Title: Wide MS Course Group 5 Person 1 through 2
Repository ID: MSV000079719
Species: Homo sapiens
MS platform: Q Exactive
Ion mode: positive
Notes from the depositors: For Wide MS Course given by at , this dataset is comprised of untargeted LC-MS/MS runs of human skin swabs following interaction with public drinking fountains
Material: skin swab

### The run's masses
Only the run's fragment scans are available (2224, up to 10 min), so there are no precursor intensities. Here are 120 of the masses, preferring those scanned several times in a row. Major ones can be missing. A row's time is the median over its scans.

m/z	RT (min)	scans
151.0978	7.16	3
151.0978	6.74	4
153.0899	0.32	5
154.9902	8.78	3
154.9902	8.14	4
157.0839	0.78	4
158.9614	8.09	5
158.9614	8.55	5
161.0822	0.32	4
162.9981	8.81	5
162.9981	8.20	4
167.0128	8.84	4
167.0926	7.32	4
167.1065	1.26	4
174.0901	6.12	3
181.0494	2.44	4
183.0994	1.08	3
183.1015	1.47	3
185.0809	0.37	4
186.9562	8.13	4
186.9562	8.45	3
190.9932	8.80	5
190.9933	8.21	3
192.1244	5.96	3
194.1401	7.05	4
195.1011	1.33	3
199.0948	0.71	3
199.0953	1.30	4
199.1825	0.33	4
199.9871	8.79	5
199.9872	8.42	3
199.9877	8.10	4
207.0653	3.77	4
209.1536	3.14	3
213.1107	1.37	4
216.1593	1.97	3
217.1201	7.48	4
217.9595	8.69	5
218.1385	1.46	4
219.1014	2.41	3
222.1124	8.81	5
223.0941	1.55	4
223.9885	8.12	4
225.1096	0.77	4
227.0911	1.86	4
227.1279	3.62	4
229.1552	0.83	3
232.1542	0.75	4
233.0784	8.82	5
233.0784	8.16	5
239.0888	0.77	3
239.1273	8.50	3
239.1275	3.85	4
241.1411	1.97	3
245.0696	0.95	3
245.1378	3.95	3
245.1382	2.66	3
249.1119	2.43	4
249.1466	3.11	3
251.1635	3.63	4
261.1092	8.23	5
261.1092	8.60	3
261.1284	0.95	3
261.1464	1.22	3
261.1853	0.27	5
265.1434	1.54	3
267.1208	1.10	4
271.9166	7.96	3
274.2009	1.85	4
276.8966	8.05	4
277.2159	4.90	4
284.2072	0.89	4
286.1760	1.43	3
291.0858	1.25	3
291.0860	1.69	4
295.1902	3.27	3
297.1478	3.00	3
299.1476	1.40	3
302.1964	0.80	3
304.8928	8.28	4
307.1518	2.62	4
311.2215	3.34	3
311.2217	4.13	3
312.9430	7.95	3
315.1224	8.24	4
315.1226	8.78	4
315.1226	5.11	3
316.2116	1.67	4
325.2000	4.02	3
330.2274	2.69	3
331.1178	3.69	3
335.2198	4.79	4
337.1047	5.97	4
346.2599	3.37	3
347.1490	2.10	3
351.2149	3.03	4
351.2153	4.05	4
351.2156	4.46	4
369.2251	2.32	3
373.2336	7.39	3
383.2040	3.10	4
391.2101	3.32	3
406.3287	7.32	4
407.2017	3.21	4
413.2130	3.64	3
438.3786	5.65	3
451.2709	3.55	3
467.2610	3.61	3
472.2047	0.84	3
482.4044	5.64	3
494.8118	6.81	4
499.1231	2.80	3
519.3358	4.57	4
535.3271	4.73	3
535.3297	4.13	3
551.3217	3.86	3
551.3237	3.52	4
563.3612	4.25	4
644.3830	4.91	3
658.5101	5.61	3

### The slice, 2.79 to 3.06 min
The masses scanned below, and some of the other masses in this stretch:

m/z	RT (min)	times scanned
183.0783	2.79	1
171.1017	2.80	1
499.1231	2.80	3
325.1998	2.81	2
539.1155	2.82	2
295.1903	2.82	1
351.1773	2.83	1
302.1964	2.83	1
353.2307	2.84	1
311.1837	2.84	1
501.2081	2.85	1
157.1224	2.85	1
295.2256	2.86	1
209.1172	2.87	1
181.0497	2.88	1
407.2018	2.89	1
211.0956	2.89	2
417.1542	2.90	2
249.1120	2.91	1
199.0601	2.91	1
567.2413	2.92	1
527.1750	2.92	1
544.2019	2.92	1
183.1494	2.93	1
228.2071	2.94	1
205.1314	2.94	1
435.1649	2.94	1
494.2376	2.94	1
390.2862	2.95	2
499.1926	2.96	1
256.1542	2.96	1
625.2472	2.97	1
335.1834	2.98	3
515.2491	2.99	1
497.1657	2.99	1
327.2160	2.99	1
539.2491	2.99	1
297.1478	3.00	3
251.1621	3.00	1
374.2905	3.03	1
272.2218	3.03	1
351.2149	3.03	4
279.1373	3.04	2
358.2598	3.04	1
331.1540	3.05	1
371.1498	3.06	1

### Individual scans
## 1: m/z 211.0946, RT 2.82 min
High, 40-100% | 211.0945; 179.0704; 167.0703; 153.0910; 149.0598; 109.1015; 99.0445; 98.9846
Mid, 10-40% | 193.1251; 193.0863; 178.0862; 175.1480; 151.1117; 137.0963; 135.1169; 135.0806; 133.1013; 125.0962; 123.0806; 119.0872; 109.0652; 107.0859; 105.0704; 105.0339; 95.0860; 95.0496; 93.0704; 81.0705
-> Likely formula C9H16O4 ([M+Na]+, ion C9H16NaO4+). Likely class: Fatty Acyls. Another ion of the same compound would help confirm this.
Fragment ions: 211.0945: C9H16NaO4+ precursor | 153.0910: C9H13O2+ | 137.0963: C9H13O+ | 109.1015: C8H13+ | 109.0652: C7H9O+ | 107.0859: C8H11+ | 105.0704: C8H9+ | 105.0339: C7H5O+ | 99.0445: C5H7O2+ | 95.0860: C7H11+ | 95.0496: C6H7O+ | 93.0704: C7H9+ | 81.0705: C6H9+

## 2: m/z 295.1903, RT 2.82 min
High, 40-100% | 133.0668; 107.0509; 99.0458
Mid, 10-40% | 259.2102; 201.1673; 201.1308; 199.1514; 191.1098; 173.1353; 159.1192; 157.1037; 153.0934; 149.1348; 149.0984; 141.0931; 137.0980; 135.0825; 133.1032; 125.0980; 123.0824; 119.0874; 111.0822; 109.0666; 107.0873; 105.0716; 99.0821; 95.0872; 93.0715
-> The ion is C17H27O4+. A better scan would help confirm this. Some main peaks are unassigned, so the spectrum may be mixed.

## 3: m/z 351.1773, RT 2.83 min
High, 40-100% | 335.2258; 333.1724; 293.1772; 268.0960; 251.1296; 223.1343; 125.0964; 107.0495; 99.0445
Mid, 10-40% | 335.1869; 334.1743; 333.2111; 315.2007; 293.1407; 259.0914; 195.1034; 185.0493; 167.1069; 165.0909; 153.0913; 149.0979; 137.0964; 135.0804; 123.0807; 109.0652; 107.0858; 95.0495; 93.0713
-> Neutral losses: HCl to 315.2007. By mass alone: 137.0964 C9H13O+, 109.0652 C7H9O+, 107.0858 C8H11+, 107.0495 C7H7O+, 99.0445 C5H7O2+, 95.0495 C6H7O+.

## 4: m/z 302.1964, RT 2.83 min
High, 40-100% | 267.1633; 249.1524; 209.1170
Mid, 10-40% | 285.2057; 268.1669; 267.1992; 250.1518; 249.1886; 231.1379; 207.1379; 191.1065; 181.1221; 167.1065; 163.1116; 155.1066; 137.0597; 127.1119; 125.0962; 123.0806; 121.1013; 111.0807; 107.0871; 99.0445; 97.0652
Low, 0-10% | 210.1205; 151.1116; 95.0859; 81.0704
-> Likely formula C15H24O5 ([M+NH4]+, ion C15H28NO5+).
Fragment ions: 231.1379: C15H19O2+ | 209.1170: C12H17O3+ | 207.1379: C13H19O2+ | 191.1065: C12H15O2+ | 181.1221: C11H17O2+ | 167.1065: C10H15O2+ | 163.1116: C11H15O+ | 155.1066: C9H15O2+ | 151.1116: C10H15O+ | 137.0597: C8H9O2+ | 127.1119: C8H15O+ | 111.0807: C7H11O+ | 99.0445: C5H7O2+ | 97.0652: C6H9O+ | 95.0859: C7H11+ | 81.0704: C6H9+

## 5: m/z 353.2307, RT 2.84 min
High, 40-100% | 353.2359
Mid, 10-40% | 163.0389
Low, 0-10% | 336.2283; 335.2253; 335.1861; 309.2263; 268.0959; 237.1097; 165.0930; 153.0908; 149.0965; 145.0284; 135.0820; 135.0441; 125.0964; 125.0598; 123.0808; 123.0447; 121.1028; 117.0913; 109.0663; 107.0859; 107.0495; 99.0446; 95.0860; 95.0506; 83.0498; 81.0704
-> Ranked ion formulas (unconfirmed): C20H33O5+, score 0.11. By mass alone: 107.0495 C7H7O+.

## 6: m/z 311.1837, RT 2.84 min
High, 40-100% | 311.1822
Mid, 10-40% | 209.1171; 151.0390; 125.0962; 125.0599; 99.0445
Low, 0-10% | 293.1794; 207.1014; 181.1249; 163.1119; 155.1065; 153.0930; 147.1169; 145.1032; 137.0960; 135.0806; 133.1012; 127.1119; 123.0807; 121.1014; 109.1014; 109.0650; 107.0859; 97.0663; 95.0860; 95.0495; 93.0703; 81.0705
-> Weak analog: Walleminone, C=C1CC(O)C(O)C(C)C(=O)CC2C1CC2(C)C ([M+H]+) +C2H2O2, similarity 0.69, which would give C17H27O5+. Ranked ion formulas (unconfirmed): C17H27O5+, score 0.33. By mass alone: 163.1119 C11H15O+, 147.1169 C11H15+, 133.1012 C10H13+, 127.1119 C8H15O+, 125.0599 C7H9O2+, 109.1014 C8H13+, 109.0650 C7H9O+, 107.0859 C8H11+, 99.0445 C5H7O2+, 95.0860 C7H11+, 95.0495 C6H7O+, 93.0703 C7H9+, 81.0705 C6H9+.

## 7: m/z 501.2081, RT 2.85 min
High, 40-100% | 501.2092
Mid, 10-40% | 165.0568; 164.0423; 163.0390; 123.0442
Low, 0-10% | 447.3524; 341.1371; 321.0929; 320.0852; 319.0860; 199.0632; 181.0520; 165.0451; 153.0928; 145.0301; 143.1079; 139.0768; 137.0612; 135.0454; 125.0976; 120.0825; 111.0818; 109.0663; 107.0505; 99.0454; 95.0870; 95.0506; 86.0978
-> Likely formula C25H34O9 ([M+Na]+, ion C25H34NaO9+). Another ion of the same compound would help confirm this.
Fragment ions: 501.2092: C25H34NaO9+ precursor | 163.0390: C9H7O3+ | 123.0442: C7H7O2+

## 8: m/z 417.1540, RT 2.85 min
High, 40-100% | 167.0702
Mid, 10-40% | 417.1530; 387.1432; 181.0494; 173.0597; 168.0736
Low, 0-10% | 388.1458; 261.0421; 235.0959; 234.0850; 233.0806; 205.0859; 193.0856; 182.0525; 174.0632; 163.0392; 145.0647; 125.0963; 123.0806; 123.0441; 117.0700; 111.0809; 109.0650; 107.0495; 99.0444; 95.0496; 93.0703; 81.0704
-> The ion is C22H25O8+.
Fragment ions: 417.1530: C22H25O8+ precursor | 387.1432: C21H23O7+ | 235.0959: C13H15O4+ | 233.0806: C13H13O4+ | 205.0859: C12H13O3+ | 181.0494: C9H9O4+ | 173.0597: C11H9O2+ | 167.0702: C9H11O3+ | 145.0647: C10H9O+

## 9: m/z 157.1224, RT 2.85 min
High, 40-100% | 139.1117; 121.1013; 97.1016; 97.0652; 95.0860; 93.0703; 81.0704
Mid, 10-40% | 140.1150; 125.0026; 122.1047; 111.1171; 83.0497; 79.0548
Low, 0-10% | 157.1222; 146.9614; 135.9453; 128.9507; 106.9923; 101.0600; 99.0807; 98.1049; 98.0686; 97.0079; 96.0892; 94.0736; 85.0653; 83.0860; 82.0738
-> Likely formula C9H16O2 ([M+H]+, ion C9H17O2+). Likely class: Lactones.
Possible structures for C9H16O2 [M+H]+ (probability): Delta-nonalactone, CCCCC1CCCC(=O)O1 (0.24) | -Nonanolactone, CCCCCC1CCC(=O)O1 (0.07) | 3-Methyl-4-octanolide, CCCCC1OC(=O)CC1C (0.06) | none of these (0.63)
Fragment ions: 157.1222: C9H17O2+ precursor | 139.1117: C9H15O+ | 111.1171: C8H15+ | 101.0600: C5H9O2+ | 99.0807: C6H11O+ | 97.1016: C7H13+ | 97.0652: C6H9O+ | 95.0860: C7H11+ | 93.0703: C7H9+ | 85.0653: C5H9O+ | 83.0860: C6H11+ | 83.0497: C5H7O+ | 81.0704: C6H9+ | 79.0548: C6H7+

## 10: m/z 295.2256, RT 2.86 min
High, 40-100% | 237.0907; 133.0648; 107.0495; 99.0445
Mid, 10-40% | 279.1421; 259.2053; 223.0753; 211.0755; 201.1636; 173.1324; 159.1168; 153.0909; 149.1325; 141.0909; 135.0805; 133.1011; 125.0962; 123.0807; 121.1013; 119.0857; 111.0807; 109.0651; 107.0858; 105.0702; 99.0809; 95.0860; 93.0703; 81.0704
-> Likely formula C18H30O3 ([M+H]+, ion C18H31O3+).
Fragment ions: 259.2053: C18H27O+ | 201.1636: C15H21+ | 159.1168: C12H15+ | 153.0909: C9H13O2+ | 149.1325: C11H17+ | 141.0909: C8H13O2+ | 133.1011: C10H13+ | 133.0648: C9H9O+ | 119.0857: C9H11+ | 111.0807: C7H11O+ | 109.0651: C7H9O+ | 107.0858: C8H11+ | 107.0495: C7H7O+ | 105.0702: C8H9+ | 99.0809: C6H11O+ | 99.0445: C5H7O2+ | 95.0860: C7H11+ | 93.0703: C7H9+ | 81.0704: C6H9+

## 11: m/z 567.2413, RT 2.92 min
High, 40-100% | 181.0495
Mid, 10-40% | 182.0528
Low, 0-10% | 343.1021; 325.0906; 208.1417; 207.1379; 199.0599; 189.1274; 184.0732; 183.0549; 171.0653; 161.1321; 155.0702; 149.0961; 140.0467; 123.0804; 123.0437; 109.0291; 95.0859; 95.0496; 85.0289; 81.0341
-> Ion formula probably C28H39O12+.
Fragment ions: 325.0906: C15H17O8+ | 207.1379: C13H19O2+ | 199.0599: C9H11O5+ | 181.0495: C9H9O4+ | 155.0702: C8H11O3+ | 149.0961: C10H13O+

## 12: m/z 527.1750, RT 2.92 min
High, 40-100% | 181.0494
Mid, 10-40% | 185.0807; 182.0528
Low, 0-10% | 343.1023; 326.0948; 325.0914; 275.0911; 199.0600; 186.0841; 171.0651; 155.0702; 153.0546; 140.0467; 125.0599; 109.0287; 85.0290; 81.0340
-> Tentatively COc1cc(C(=O)OCC2OC(Oc3cc(OC)c(OC)c(OC)c3)C(O)C(O)C2O)cc(OC)c1O or a related isomer (C24H30O13, [M+H]+). Likely class: Tannins.
Possible structures for C24H30O13 [M+H]+ (probability): COc1cc(C(=O)OCC2OC(Oc3cc(OC)c(OC)c(OC)c3)C(O)C(O)C2O)cc(OC)c1O (0.12) | COc1cc(OC)c(OC2OC(COC(=O)c3cc(OC)c(O)c(OC)c3)C(O)C(O)C2O)c(OC)c1 (in silico) (0.04) | none of these (0.84)
Fragment ions: 325.0914: C15H17O8+ | 199.0600: C9H11O5+ | 185.0807: C9H13O4+ | 181.0494: C9H9O4+ | 155.0702: C8H11O3+ | 153.0546: C8H9O3+

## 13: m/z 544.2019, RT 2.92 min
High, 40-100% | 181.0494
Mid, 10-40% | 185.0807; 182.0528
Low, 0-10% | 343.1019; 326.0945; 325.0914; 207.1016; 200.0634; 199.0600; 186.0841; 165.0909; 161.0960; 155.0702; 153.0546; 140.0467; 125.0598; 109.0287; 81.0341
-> Comes out with scan 12, and the two masses fit one molecule, C24H30O13, as [M+H]+ there and [M+NH4]+ here. Tentatively COc1cc(C(=O)OCC2OC(Oc3cc(OC)c(OC)c(OC)c3)C(O)C(O)C2O)cc(OC)c1O or a related isomer (C24H30O13, [M+NH4]+). Likely class: Tannins.
Possible structures for C24H30O13 [M+NH4]+ (probability): COc1cc(C(=O)OCC2OC(Oc3cc(OC)c(OC)c(OC)c3)C(O)C(O)C2O)cc(OC)c1O (0.38) | none of these (0.62)
Fragment ions: 343.1019: C15H19O9+ | 325.0914: C15H17O8+ | 199.0600: C9H11O5+ | 185.0807: C9H13O4+ | 181.0494: C9H9O4+ | 153.0546: C8H9O3+

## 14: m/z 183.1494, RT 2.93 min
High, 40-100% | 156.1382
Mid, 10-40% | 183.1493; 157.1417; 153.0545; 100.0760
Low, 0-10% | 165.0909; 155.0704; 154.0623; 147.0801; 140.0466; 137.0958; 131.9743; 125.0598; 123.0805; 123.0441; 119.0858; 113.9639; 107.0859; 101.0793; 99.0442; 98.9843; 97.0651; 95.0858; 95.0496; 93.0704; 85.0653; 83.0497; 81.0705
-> Likely formula C10H18N2O ([M+H]+, ion C10H19N2O+).
Fragment ions: 183.1493: C10H19N2O+ precursor | 156.1382: C9H18NO+ | 100.0760: C5H10NO+ | 95.0496: C6H7O+ | 85.0653: C5H9O+

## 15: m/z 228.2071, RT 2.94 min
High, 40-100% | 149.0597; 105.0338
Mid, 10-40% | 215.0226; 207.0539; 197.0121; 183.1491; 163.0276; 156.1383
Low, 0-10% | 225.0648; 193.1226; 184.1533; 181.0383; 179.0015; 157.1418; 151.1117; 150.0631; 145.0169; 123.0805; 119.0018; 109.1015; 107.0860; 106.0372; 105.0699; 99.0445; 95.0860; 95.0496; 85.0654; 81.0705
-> Ion formula probably C12H26N3O+. The call may need more than this one scan. Some main peaks are unassigned, so the spectrum may be mixed.

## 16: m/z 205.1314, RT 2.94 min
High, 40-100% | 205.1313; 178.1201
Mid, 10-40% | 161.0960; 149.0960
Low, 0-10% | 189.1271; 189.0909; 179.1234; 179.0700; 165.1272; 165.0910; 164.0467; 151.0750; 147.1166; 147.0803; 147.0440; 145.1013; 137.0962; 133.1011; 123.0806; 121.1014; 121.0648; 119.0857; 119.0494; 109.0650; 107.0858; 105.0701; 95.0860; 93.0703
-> Appears at about the same time as scan 14, and the two masses fit one molecule, C10H18N2O, as [M+H]+ there and [M+Na]+ here. So this ion is probably C10H18N2NaO+.
Fragment ions: 205.1313: C10H18N2NaO+ precursor | 178.1201: C9H17NNaO+ | 149.0960: C10H13O+ | 137.0962: C9H13O+ | 133.1011: C10H13+ | 121.0648: C8H9O+ | 119.0857: C9H11+ | 109.0650: C7H9O+ | 107.0858: C8H11+ | 105.0701: C8H9+ | 95.0860: C7H11+ | 93.0703: C7H9+

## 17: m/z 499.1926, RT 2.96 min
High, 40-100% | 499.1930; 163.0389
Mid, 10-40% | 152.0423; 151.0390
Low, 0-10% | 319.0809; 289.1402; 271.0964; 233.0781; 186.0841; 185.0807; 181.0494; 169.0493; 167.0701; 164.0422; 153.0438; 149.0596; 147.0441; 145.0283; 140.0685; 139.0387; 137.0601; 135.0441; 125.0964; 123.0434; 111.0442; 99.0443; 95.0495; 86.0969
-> [M+Na]+ of C25H32O9; probably O=C(CCc1ccc(O)cc1)CC(CCc1ccc(O)cc1)OC1OC(CO)C(O)C(O)C1O or a near isomer. Likely class: Diarylheptanoids. Another ion of the same compound would help confirm this.
Fragment ions: 499.1930: C25H32NaO9+ precursor | 319.0809: C16H15O7+ | 289.1402: C15H22NaO4+ | 185.0807: C9H13O4+ | 181.0494: C9H9O4+ | 169.0493: C8H9O4+ | 163.0389: C9H7O3+ | 151.0390: C8H7O3+ | 147.0441: C9H7O2+ | 145.0283: C9H5O2+ | 135.0441: C8H7O2+ | 95.0495: C6H7O+

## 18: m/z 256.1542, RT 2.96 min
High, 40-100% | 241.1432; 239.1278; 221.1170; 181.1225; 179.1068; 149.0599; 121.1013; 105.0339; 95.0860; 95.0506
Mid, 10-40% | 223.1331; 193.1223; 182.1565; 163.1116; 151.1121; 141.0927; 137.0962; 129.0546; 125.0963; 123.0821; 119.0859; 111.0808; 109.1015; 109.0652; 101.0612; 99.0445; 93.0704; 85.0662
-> Ion formula probably C13H22NO4+.
Fragment ions: 239.1278: C13H19O4+ | 221.1170: C13H17O3+ | 193.1223: C12H17O2+ | 181.1225: C11H17O2+ | 179.1068: C11H15O2+ | 163.1116: C11H15O+ | 151.1121: C10H15O+ | 137.0962: C9H13O+ | 129.0546: C6H9O3+ | 119.0859: C9H11+ | 111.0808: C7H11O+ | 109.1015: C8H13+ | 109.0652: C7H9O+ | 105.0339: C7H5O+ | 99.0445: C5H7O2+ | 95.0860: C7H11+ | 93.0704: C7H9+

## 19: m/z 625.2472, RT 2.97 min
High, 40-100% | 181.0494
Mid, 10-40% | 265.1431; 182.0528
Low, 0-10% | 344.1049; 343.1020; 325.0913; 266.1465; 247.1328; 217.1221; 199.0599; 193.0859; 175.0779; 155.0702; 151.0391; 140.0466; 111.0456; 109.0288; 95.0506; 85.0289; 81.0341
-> Tentatively COc1cc(C(=O)OCC2OC(OC3CC4(C)COC(C)(C3)C4(O)C=CC(C)=CC(=O)O)C(O)C(O)C2O)cc(OC)c1O or a related isomer (C30H40O14, [M+H]+). Likely class: Tannins.
Fragment ions: 343.1020: C15H19O9+ | 325.0913: C15H17O8+ | 265.1431: C15H21O4+ | 199.0599: C9H11O5+ | 181.0494: C9H9O4+

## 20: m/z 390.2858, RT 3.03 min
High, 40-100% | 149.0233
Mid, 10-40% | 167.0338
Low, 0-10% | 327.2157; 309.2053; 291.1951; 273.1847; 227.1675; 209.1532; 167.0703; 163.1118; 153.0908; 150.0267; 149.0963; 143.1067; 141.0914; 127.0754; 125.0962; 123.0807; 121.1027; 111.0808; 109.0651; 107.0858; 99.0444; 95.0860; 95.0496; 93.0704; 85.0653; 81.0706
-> By mass alone: 99.0444 C5H7O2+.

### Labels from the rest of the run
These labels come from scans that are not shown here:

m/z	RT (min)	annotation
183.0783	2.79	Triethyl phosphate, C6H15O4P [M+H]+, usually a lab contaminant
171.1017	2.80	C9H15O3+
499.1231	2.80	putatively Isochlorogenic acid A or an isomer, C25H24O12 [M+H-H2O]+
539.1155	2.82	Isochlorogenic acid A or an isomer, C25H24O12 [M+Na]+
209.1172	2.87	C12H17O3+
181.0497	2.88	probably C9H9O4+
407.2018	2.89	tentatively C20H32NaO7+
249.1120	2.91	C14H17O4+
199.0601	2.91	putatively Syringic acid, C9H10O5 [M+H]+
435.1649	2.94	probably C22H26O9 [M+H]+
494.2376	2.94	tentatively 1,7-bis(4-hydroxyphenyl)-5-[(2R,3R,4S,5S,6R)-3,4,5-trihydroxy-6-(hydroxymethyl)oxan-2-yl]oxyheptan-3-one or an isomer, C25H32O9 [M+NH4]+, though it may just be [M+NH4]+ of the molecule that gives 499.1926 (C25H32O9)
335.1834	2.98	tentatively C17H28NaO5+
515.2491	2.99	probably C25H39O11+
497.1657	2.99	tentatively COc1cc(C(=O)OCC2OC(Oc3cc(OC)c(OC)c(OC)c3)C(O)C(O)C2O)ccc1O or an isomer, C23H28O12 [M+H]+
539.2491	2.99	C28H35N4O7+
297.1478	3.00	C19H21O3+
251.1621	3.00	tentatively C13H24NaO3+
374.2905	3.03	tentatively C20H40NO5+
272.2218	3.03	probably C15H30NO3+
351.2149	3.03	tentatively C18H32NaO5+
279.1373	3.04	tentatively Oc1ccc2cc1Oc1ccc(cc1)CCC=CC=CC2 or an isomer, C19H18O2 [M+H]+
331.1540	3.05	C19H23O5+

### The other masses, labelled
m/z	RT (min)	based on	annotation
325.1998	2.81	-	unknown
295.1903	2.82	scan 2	probably C17H27O4+ (the spectrum may be mixed)
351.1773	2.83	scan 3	unknown
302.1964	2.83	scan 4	probably C15H24O5 [M+NH4]+
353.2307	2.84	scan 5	unknown
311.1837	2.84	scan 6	unknown
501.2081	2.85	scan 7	probably C25H34O9 [M+Na]+
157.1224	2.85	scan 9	probably C9H16O2 [M+H]+
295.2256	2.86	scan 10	probably C18H30O3 [M+H]+
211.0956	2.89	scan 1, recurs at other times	probably C9H16O4 [M+Na]+ (perhaps background, or a peak's tail)
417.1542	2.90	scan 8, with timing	probably [M+H-H2O]+ of the molecule that gives 435.1649 (C22H26O9)
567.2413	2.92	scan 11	tentatively C28H39O12+
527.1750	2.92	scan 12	tentatively COc1cc(C(=O)OCC2OC(Oc3cc(OC)c(OC)c(OC)c3)C(O)C(O)C2O)cc(OC)c1O or an isomer, C24H30O13 [M+H]+
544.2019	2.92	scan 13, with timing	probably [M+NH4]+ of the molecule that gives 527.1750 (C24H30O13)
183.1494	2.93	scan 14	probably C10H18N2O [M+H]+
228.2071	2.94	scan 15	tentatively C12H26N3O+ (the spectrum may be mixed)
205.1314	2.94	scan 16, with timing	probably [M+Na]+ of the molecule that gives 183.1494 (C10H18N2O)
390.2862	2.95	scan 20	unknown
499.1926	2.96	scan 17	likely O=C(CCc1ccc(O)cc1)CC(CCc1ccc(O)cc1)OC1OC(CO)C(O)C(O)C1O or an isomer, C25H32O9 [M+Na]+
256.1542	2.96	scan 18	tentatively C13H22NO4+
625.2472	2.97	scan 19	tentatively COc1cc(C(=O)OCC2OC(OC3CC4(C)COC(C)(C3)C4(O)C=CC(C)=CC(=O)O)C(O)C(O)C2O)cc(OC)c1O or an isomer, C30H40O14 [M+H]+
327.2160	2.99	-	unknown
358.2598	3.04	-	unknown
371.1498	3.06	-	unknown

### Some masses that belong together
- At 2.92 min, 2 masses probably come from one molecule, tentatively COc1cc(C(=O)OCC2OC(Oc3cc(OC)c(OC)c(OC)c3)C(O)C(O)C2O)cc(OC)c1O or an isomer (C24H30O13): 527.1750 [M+H]+ and 544.2019 [M+NH4]+.
- At 2.93 min, 2 masses probably come from one molecule, C10H18N2O: 183.1494 [M+H]+ and 205.1314 [M+Na]+.
- At 2.94 min, 2 masses probably come from one molecule, C22H26O9: 435.1649 [M+H]+ and 417.1542 [M+H-H2O]+.